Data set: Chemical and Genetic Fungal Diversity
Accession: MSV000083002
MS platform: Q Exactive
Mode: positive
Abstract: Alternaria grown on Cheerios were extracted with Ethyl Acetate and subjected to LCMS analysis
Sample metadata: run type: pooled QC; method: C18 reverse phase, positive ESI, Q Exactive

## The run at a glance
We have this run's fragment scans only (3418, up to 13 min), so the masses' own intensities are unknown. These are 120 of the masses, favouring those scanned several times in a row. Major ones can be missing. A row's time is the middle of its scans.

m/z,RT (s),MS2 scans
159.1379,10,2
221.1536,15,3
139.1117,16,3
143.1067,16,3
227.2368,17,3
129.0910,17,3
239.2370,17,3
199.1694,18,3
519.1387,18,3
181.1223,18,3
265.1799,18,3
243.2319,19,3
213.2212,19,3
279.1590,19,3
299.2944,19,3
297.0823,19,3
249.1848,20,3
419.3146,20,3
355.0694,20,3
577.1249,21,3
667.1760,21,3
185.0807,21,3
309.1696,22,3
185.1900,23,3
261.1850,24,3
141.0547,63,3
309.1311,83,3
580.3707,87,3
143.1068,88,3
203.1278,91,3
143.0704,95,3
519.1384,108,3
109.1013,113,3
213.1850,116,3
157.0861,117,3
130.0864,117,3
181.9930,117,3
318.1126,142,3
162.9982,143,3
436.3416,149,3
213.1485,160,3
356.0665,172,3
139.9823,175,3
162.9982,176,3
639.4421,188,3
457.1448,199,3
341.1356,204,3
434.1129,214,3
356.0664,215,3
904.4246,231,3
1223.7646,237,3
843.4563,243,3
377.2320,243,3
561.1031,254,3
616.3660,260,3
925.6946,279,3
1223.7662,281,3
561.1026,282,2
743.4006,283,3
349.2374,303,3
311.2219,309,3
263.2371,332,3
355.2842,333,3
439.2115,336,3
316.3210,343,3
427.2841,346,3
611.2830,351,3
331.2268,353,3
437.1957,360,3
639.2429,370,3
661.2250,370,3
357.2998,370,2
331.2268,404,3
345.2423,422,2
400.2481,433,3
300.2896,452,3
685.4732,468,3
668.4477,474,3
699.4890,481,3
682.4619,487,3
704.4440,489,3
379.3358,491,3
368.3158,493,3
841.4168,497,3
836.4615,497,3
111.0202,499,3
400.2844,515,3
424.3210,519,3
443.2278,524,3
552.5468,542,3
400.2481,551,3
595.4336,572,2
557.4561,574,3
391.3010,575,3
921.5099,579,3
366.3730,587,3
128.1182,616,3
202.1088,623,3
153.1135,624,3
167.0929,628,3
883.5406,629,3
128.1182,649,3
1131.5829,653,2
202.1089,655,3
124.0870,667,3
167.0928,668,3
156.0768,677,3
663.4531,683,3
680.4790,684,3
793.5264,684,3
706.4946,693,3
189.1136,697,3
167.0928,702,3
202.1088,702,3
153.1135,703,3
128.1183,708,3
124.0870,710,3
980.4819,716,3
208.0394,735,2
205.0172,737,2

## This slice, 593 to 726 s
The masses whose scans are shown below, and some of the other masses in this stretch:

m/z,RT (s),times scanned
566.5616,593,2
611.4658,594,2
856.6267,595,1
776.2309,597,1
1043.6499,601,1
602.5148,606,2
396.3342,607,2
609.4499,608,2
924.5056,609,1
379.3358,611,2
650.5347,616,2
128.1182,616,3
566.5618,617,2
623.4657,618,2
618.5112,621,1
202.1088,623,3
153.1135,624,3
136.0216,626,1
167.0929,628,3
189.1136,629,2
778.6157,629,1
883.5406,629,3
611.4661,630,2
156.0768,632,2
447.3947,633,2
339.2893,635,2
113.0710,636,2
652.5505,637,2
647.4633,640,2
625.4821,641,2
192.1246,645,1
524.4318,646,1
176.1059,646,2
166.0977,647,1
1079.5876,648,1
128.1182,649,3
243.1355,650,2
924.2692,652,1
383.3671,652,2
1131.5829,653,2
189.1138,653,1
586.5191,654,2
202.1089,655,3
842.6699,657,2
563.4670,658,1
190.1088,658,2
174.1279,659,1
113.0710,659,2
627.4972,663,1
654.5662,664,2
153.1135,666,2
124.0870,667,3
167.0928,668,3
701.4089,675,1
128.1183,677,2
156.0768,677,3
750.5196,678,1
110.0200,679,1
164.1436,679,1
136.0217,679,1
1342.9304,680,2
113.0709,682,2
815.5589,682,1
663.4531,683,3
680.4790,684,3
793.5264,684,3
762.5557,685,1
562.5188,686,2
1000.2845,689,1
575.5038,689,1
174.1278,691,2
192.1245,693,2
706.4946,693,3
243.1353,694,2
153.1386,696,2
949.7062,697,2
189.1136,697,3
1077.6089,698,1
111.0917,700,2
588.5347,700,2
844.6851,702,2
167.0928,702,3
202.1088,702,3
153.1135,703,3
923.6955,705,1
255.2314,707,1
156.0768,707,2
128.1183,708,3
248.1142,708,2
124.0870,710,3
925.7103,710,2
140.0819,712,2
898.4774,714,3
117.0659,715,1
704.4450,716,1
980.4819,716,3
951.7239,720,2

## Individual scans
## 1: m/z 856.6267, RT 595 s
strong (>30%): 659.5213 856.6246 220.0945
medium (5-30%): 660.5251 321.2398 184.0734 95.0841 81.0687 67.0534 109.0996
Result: Ion formula probably C49H87NNaO9+. Another ion of the same compound would help confirm this.
Peaks:
856.6246 precursor
659.5213 C39H72NaO6+
321.2398 C18H34NaO3+
220.0945 C10H15NNaO3+
67.0534 C5H7+

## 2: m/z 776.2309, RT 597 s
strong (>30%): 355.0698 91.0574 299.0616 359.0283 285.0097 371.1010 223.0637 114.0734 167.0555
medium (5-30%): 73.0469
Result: Likely siloxane background ion.

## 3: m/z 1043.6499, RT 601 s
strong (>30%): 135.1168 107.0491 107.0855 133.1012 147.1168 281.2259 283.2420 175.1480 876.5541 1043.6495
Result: Small ions: 147.1168 C11H15+, 135.1168 C10H15+, 133.1012 C10H13+, 107.0855 C8H11+, 107.0491 C7H7O+.

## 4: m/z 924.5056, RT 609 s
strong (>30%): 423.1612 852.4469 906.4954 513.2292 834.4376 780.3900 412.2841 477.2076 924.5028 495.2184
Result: Losses from the precursor: H2O to 906.4954.

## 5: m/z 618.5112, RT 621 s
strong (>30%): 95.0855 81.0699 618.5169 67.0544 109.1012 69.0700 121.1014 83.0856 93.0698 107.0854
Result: Small ions: 109.1012 C8H13+, 107.0854 C8H11+, 95.0855 C7H11+, 93.0698 C7H9+, 83.0856 C6H11+, 81.0699 C6H9+, 69.0700 C5H9+, 67.0544 C5H7+. Candidate ion formulas, none certain: C38H68NO5+ 0.44.

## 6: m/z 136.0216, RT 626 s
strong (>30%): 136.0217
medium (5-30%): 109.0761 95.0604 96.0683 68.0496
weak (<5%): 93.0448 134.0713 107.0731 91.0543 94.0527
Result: Ion formula probably C7H6NS+. The call may need more than this one scan.

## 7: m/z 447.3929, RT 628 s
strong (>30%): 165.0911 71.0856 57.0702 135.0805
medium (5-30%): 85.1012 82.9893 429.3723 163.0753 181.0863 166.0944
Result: Small ions: 135.0805 C9H11O+, 85.1012 C6H13+, 71.0856 C5H11+, 57.0702 C4H9+.

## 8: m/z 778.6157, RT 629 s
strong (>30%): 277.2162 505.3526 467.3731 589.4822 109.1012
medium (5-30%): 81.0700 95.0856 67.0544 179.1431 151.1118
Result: Small ions: 151.1118 C10H15O+, 109.1012 C8H13+, 95.0856 C7H11+, 81.0700 C6H9+, 67.0544 C5H7+.

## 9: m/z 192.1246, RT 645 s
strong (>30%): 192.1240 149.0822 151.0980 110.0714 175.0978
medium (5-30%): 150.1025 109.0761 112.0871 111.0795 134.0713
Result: Composition C9H14N5+; not identified further.
Peaks:
192.1240 precursor
175.0978 C9H11N4+ (loss of NH3)
151.0980 C7H11N4+ (loss of C2H3N)
150.1025 C8H12N3+ (loss of CH2N2)
149.0822 C7H9N4+ (loss of C2H5N)
134.0713 C7H8N3+ (loss of C2H6N2)
112.0871 C5H10N3+ (loss of C4H4N2)
110.0714 C5H8N3+ (loss of C4H6N2)
109.0761 C6H9N2+ (loss of C3H5N3)

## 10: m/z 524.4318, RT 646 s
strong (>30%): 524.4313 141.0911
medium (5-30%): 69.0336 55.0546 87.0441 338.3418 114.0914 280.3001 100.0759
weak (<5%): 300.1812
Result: Ion formula probably C31H58NO5+.
Peaks:
524.4313 precursor
338.3418 C22H44NO+
300.1812 C15H26NO5+
280.3001 C19H38N+
141.0911 C8H13O2+
114.0914 C6H12NO+
100.0759 C5H10NO+
87.0441 C4H7O2+
69.0336 C4H5O+
55.0546 C4H7+

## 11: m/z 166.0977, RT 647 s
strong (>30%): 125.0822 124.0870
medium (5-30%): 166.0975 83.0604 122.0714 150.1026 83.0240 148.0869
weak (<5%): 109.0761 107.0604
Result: Composition C8H12N3O+; not identified further. This scan alone may not settle the call.

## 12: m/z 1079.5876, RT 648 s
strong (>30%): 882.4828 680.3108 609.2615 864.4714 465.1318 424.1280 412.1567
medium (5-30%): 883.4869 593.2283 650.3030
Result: Ion formula probably C51H83N8O17+.

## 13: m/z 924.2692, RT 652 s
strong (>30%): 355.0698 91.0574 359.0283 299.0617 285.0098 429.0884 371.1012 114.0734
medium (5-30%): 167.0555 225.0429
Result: Likely siloxane background ion.

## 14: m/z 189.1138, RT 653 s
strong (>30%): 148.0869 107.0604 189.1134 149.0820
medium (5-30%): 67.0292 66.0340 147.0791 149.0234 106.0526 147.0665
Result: Composition C10H13N4+; not identified further.
Peaks:
189.1134 precursor
149.0820 C7H9N4+ (loss of C3H4)
148.0869 C8H10N3+ (loss of C2H3N)
147.0665 C7H7N4+ (loss of C3H6)
107.0604 C6H7N2+ (loss of C4H6N2)
67.0292 C3H3N2+
66.0340 C4H4N+

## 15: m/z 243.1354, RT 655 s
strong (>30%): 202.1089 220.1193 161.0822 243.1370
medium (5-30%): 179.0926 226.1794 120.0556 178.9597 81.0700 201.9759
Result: Small ions: 161.0822 C8H9N4+, 120.0556 C6H6N3+, 81.0700 C6H9+.

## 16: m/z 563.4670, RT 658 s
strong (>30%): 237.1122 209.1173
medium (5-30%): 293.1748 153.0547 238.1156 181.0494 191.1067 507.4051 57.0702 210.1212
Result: Ion C35H63O5+, likely [M+H]+ of C35H62O5; structure open.
Peaks:
507.4051 C31H55O5+ (loss of C4H8)
293.1748 C17H25O4+
237.1122 C13H17O4+
209.1173 C12H17O3+
191.1067 C12H15O2+
181.0494 C9H9O4+
153.0547 C8H9O3+
57.0702 C4H9+

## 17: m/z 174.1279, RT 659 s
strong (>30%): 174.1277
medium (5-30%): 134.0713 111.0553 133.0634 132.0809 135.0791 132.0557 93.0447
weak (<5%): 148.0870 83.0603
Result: Ion formula probably C12H16N+. The call may need more than this one scan.

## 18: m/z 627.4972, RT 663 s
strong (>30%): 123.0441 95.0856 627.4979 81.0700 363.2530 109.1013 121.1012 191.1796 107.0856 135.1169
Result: Ion C40H67O5+; neutral C40H66O5, RDBE 8; structure open.
Peaks:
627.4979 precursor
363.2530 C22H35O4+
191.1796 C14H23+
135.1169 C10H15+
123.0441 C7H7O2+
109.1013 C8H13+
107.0856 C8H11+
95.0856 C7H11+
81.0700 C6H9+

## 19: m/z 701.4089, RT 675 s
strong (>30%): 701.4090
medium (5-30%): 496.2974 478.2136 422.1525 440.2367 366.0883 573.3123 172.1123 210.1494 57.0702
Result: Ion formula probably C42H63KO4P+. Another ion of the same compound would help confirm this.

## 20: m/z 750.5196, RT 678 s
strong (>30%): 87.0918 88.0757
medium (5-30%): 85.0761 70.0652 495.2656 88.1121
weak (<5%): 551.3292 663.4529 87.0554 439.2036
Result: Small ions: 88.1121 C5H14N+, 88.0757 C4H10NO+, 87.0918 C4H11N2+, 85.0761 C4H9N2+, 70.0652 C4H8N+. Candidate ion formulas, none certain: C48H68N3O4+ 0.09.

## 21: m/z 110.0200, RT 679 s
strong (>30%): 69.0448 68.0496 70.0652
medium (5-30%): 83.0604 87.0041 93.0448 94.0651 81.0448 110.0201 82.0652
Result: No annotation.

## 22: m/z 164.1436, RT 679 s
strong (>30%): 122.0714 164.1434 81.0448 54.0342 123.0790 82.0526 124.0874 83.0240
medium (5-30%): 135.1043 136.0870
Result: Ion formula probably C11H18N+. Some main peaks are unassigned, so the spectrum may be mixed.

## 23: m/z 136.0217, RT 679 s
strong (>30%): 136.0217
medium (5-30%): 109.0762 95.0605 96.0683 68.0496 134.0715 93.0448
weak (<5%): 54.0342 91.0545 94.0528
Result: Ion formula probably C7H6NS+. The call may need more than this one scan.

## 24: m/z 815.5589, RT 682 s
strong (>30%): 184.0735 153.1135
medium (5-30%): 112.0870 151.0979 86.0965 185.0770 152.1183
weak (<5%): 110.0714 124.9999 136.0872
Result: Small ions: 153.1135 C7H13N4+, 152.1183 C8H14N3+, 151.0979 C7H11N4+, 112.0870 C5H10N3+, 86.0965 C5H12N+.

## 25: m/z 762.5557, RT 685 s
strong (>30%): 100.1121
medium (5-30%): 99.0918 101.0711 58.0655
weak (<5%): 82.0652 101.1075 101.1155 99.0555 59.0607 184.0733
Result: Small ions: 101.0711 C4H9N2O+, 100.1121 C6H14N+, 99.0918 C5H11N2+, 58.0655 C3H8N+.

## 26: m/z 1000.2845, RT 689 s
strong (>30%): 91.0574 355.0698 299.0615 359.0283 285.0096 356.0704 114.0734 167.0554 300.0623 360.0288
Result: Likely siloxane background ion.

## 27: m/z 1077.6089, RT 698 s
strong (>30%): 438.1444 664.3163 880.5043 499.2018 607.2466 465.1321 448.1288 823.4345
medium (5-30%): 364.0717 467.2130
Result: Not annotated.

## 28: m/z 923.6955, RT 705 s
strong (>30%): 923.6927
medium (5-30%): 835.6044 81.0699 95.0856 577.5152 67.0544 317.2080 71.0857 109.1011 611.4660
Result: Ion C55H96NaO9+, likely [M+Na]+ of C55H96O9; structure open.
Peaks:
923.6927 precursor
835.6044 C50H84NaO8+ (loss of C5H12O)
577.5152 C35H70NaO4+
317.2080 C18H30NaO3+
109.1011 C8H13+
95.0856 C7H11+
81.0699 C6H9+
71.0857 C5H11+
67.0544 C5H7+

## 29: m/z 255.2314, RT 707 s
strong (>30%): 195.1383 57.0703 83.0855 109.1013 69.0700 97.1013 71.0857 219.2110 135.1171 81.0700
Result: Composition C16H31O2+; not identified further. Likely class: Fatty Acyls.
Peaks:
219.2110 C16H27+ (loss of 2 H2O)
135.1171 C10H15+
109.1013 C8H13+
97.1013 C7H13+
83.0855 C6H11+
81.0700 C6H9+
71.0857 C5H11+
69.0700 C5H9+
57.0703 C4H9+

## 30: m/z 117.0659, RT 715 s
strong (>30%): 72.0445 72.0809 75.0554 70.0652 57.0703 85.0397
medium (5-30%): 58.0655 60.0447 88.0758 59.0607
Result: Ion C4H9N2O2+, likely [M+H]+ of C4H8N2O2; structure open.
Peaks:
85.0397 C3H5N2O+ (loss of CH4O)
75.0554 C2H7N2O+ (loss of C2H2O)
72.0445 C3H6NO+ (loss of CH3NO)
60.0447 C2H6NO+ (loss of C2H3NO)
59.0607 C2H7N2+ (loss of C2H2O2)
58.0655 C3H8N+ (loss of CHNO2)
Candidates for C4H8N2O2 [M+H]+, with the chance of each:
CC(=O)NNC(C)=O 0.11
N-Acetylglycinamide, CC(=O)NCC(N)=O 0.04
other 0.85

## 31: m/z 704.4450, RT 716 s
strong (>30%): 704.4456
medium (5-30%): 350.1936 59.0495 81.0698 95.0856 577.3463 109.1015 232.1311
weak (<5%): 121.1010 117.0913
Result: Tentatively Enniatin A, CCC(C)C1C(=O)OC(C(C)C)C(=O)N(C)C(C(C)CC)C(=O)OC(C(C)C)C(=O)N(C)C(C(C)CC)C(=O)OC(C(C)C)C(=O)N1C or a related isomer (C36H63N3O9, [M+Na]+). Likely class: Peptidomimetics.
Peaks:
704.4456 precursor
577.3463 C29H50N2NaO8+
350.1936 C17H29NNaO5+
232.1311 C12H19NNaO2+
117.0913 C6H13O2+
109.1015 C8H13+
95.0856 C7H11+
81.0698 C6H9+
59.0495 C3H7O+
Candidates for C36H63N3O9 [M+Na]+, with the chance of each:
Enniatin A, CCC(C)C1C(=O)OC(C(C)C)C(=O)N(C)C(C(C)CC)C(=O)OC(C(C)C)C(=O)N(C)C(C(C)CC)C(=O)OC(C(C)C)C(=O)N1C 0.36
Enniatin C, CC(C)CC1C(=O)OC(C(C)C)C(=O)N(C)C(CC(C)C)C(=O)OC(C(C)C)C(=O)N(C)C(CC(C)C)C(=O)OC(C(C)C)C(=O)N1C 0.10
Enniatin A2, CCC(C)C1C(=O)OC(C(C)C)C(=O)N(C)C(C(C)CC)C(=O)OC(C(C)C)C(=O)N(C)C(CC(C)C)C(=O)OC(C(C)C)C(=O)N1C 0.07
CCCCCC1C(=O)OC(C(C)C)C(=O)N(C)C(C(C)C)C(=O)OC(C(C)C)C(=O)N(C)C(C(C)CC)C(=O)OC(C(C)C)C(=O)N1C (in silico) 0.03
other 0.44

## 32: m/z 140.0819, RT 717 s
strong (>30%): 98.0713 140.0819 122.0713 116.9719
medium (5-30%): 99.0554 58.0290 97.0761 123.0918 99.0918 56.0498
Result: Ion C6H10N3O+, likely [M+H]+ of C6H9N3O; structure open.
Peaks:
140.0819 precursor
122.0713 C6H8N3+ (loss of H2O)
99.0554 C4H7N2O+ (loss of C2H3N)
98.0713 C4H8N3+ (loss of C2H2O)
97.0761 C5H9N2+ (loss of HNCO)
58.0290 C2H4NO+ (loss of C4H6N2)
56.0498 C3H6N+ (loss of C3H4N2O)

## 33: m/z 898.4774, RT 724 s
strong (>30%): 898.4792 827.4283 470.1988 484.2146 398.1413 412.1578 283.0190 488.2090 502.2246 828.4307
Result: Unassigned.

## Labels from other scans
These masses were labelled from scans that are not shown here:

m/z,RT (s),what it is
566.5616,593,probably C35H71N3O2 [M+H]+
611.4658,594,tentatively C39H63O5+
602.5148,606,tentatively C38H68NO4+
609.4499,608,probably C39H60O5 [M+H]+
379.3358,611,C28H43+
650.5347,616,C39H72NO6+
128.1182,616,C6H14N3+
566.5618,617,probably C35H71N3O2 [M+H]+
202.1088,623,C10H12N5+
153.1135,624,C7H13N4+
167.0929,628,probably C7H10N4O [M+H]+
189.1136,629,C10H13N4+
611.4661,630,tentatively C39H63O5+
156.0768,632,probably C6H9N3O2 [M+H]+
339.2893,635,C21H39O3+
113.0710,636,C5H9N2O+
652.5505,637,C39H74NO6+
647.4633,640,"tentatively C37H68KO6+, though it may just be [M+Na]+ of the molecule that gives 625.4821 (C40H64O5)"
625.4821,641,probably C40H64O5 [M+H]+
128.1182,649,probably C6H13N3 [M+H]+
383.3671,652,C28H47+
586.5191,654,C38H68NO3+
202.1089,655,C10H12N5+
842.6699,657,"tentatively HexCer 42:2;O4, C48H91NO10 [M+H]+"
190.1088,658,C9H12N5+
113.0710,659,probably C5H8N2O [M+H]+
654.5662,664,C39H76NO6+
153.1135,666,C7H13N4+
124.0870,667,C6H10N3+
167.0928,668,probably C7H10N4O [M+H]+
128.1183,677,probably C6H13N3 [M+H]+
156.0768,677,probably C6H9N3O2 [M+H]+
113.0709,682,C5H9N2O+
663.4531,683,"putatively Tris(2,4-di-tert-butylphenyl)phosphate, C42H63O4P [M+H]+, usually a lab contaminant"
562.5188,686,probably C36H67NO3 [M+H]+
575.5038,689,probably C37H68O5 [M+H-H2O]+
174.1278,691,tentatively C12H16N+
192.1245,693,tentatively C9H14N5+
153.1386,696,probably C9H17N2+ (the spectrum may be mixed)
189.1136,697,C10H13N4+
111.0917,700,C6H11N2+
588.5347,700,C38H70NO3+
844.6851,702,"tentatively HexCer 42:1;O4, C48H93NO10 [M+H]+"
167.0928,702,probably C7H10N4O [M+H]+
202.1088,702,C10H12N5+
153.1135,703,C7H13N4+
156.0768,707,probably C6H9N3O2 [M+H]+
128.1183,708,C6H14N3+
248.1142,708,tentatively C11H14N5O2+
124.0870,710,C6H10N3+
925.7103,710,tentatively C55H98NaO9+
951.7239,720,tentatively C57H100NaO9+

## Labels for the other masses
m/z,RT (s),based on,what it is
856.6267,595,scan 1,tentatively C49H87NNaO9+
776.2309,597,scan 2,probably a siloxane background ion
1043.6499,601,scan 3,unknown
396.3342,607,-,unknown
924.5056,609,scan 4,unknown
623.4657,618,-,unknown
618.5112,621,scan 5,unknown
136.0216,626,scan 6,tentatively C7H6NS+
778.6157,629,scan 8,unknown
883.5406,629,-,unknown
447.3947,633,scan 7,unknown
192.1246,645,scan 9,C9H14N5+
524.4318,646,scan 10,tentatively C31H58NO5+
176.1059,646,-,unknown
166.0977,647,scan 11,probably C8H12N3O+
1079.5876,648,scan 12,tentatively C51H83N8O17+
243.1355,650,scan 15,unknown
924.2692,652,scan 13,probably a siloxane background ion
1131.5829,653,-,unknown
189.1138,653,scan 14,C10H13N4+
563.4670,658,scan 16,probably C35H62O5 [M+H]+
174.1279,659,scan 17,tentatively C12H16N+
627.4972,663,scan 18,C40H67O5+
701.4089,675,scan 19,tentatively C42H63KO4P+
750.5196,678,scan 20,unknown
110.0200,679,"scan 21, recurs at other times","unknown (perhaps background, or a peak's tail)"
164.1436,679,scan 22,tentatively C11H18N+ (the spectrum may be mixed)
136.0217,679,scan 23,tentatively C7H6NS+
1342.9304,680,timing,"probably [2M+NH4]+ of the molecule that gives 663.4531 (putatively Tris(2,4-di-tert-butylphenyl)phosphate), usually a lab contaminant"
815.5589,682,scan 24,unknown
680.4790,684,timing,"probably [M+NH4]+ of the molecule that gives 663.4531 (putatively Tris(2,4-di-tert-butylphenyl)phosphate), usually a lab contaminant"
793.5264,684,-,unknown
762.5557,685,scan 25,unknown
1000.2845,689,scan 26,probably a siloxane background ion
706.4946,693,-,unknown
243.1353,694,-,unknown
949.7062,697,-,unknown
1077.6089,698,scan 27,unknown
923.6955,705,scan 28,probably C55H96O9 [M+Na]+
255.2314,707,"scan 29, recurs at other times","C16H31O2+ (perhaps background, or a peak's tail)"
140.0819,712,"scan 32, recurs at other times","probably C6H9N3O [M+H]+ (perhaps background, or a peak's tail)"
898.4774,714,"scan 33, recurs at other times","unknown (perhaps background, or a peak's tail)"
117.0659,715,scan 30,probably C4H8N2O2 [M+H]+
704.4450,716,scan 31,"tentatively Enniatin A or an isomer, C36H63N3O9 [M+Na]+"
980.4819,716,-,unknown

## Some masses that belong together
- At 683 s, 3 masses probably come from one molecule, putatively Tris(2,4-di-tert-butylphenyl)phosphate (C42H63O4P), usually a lab contaminant: 663.4531 [M+H]+, 680.4790 [M+NH4]+ and 1342.9304 [2M+NH4]+.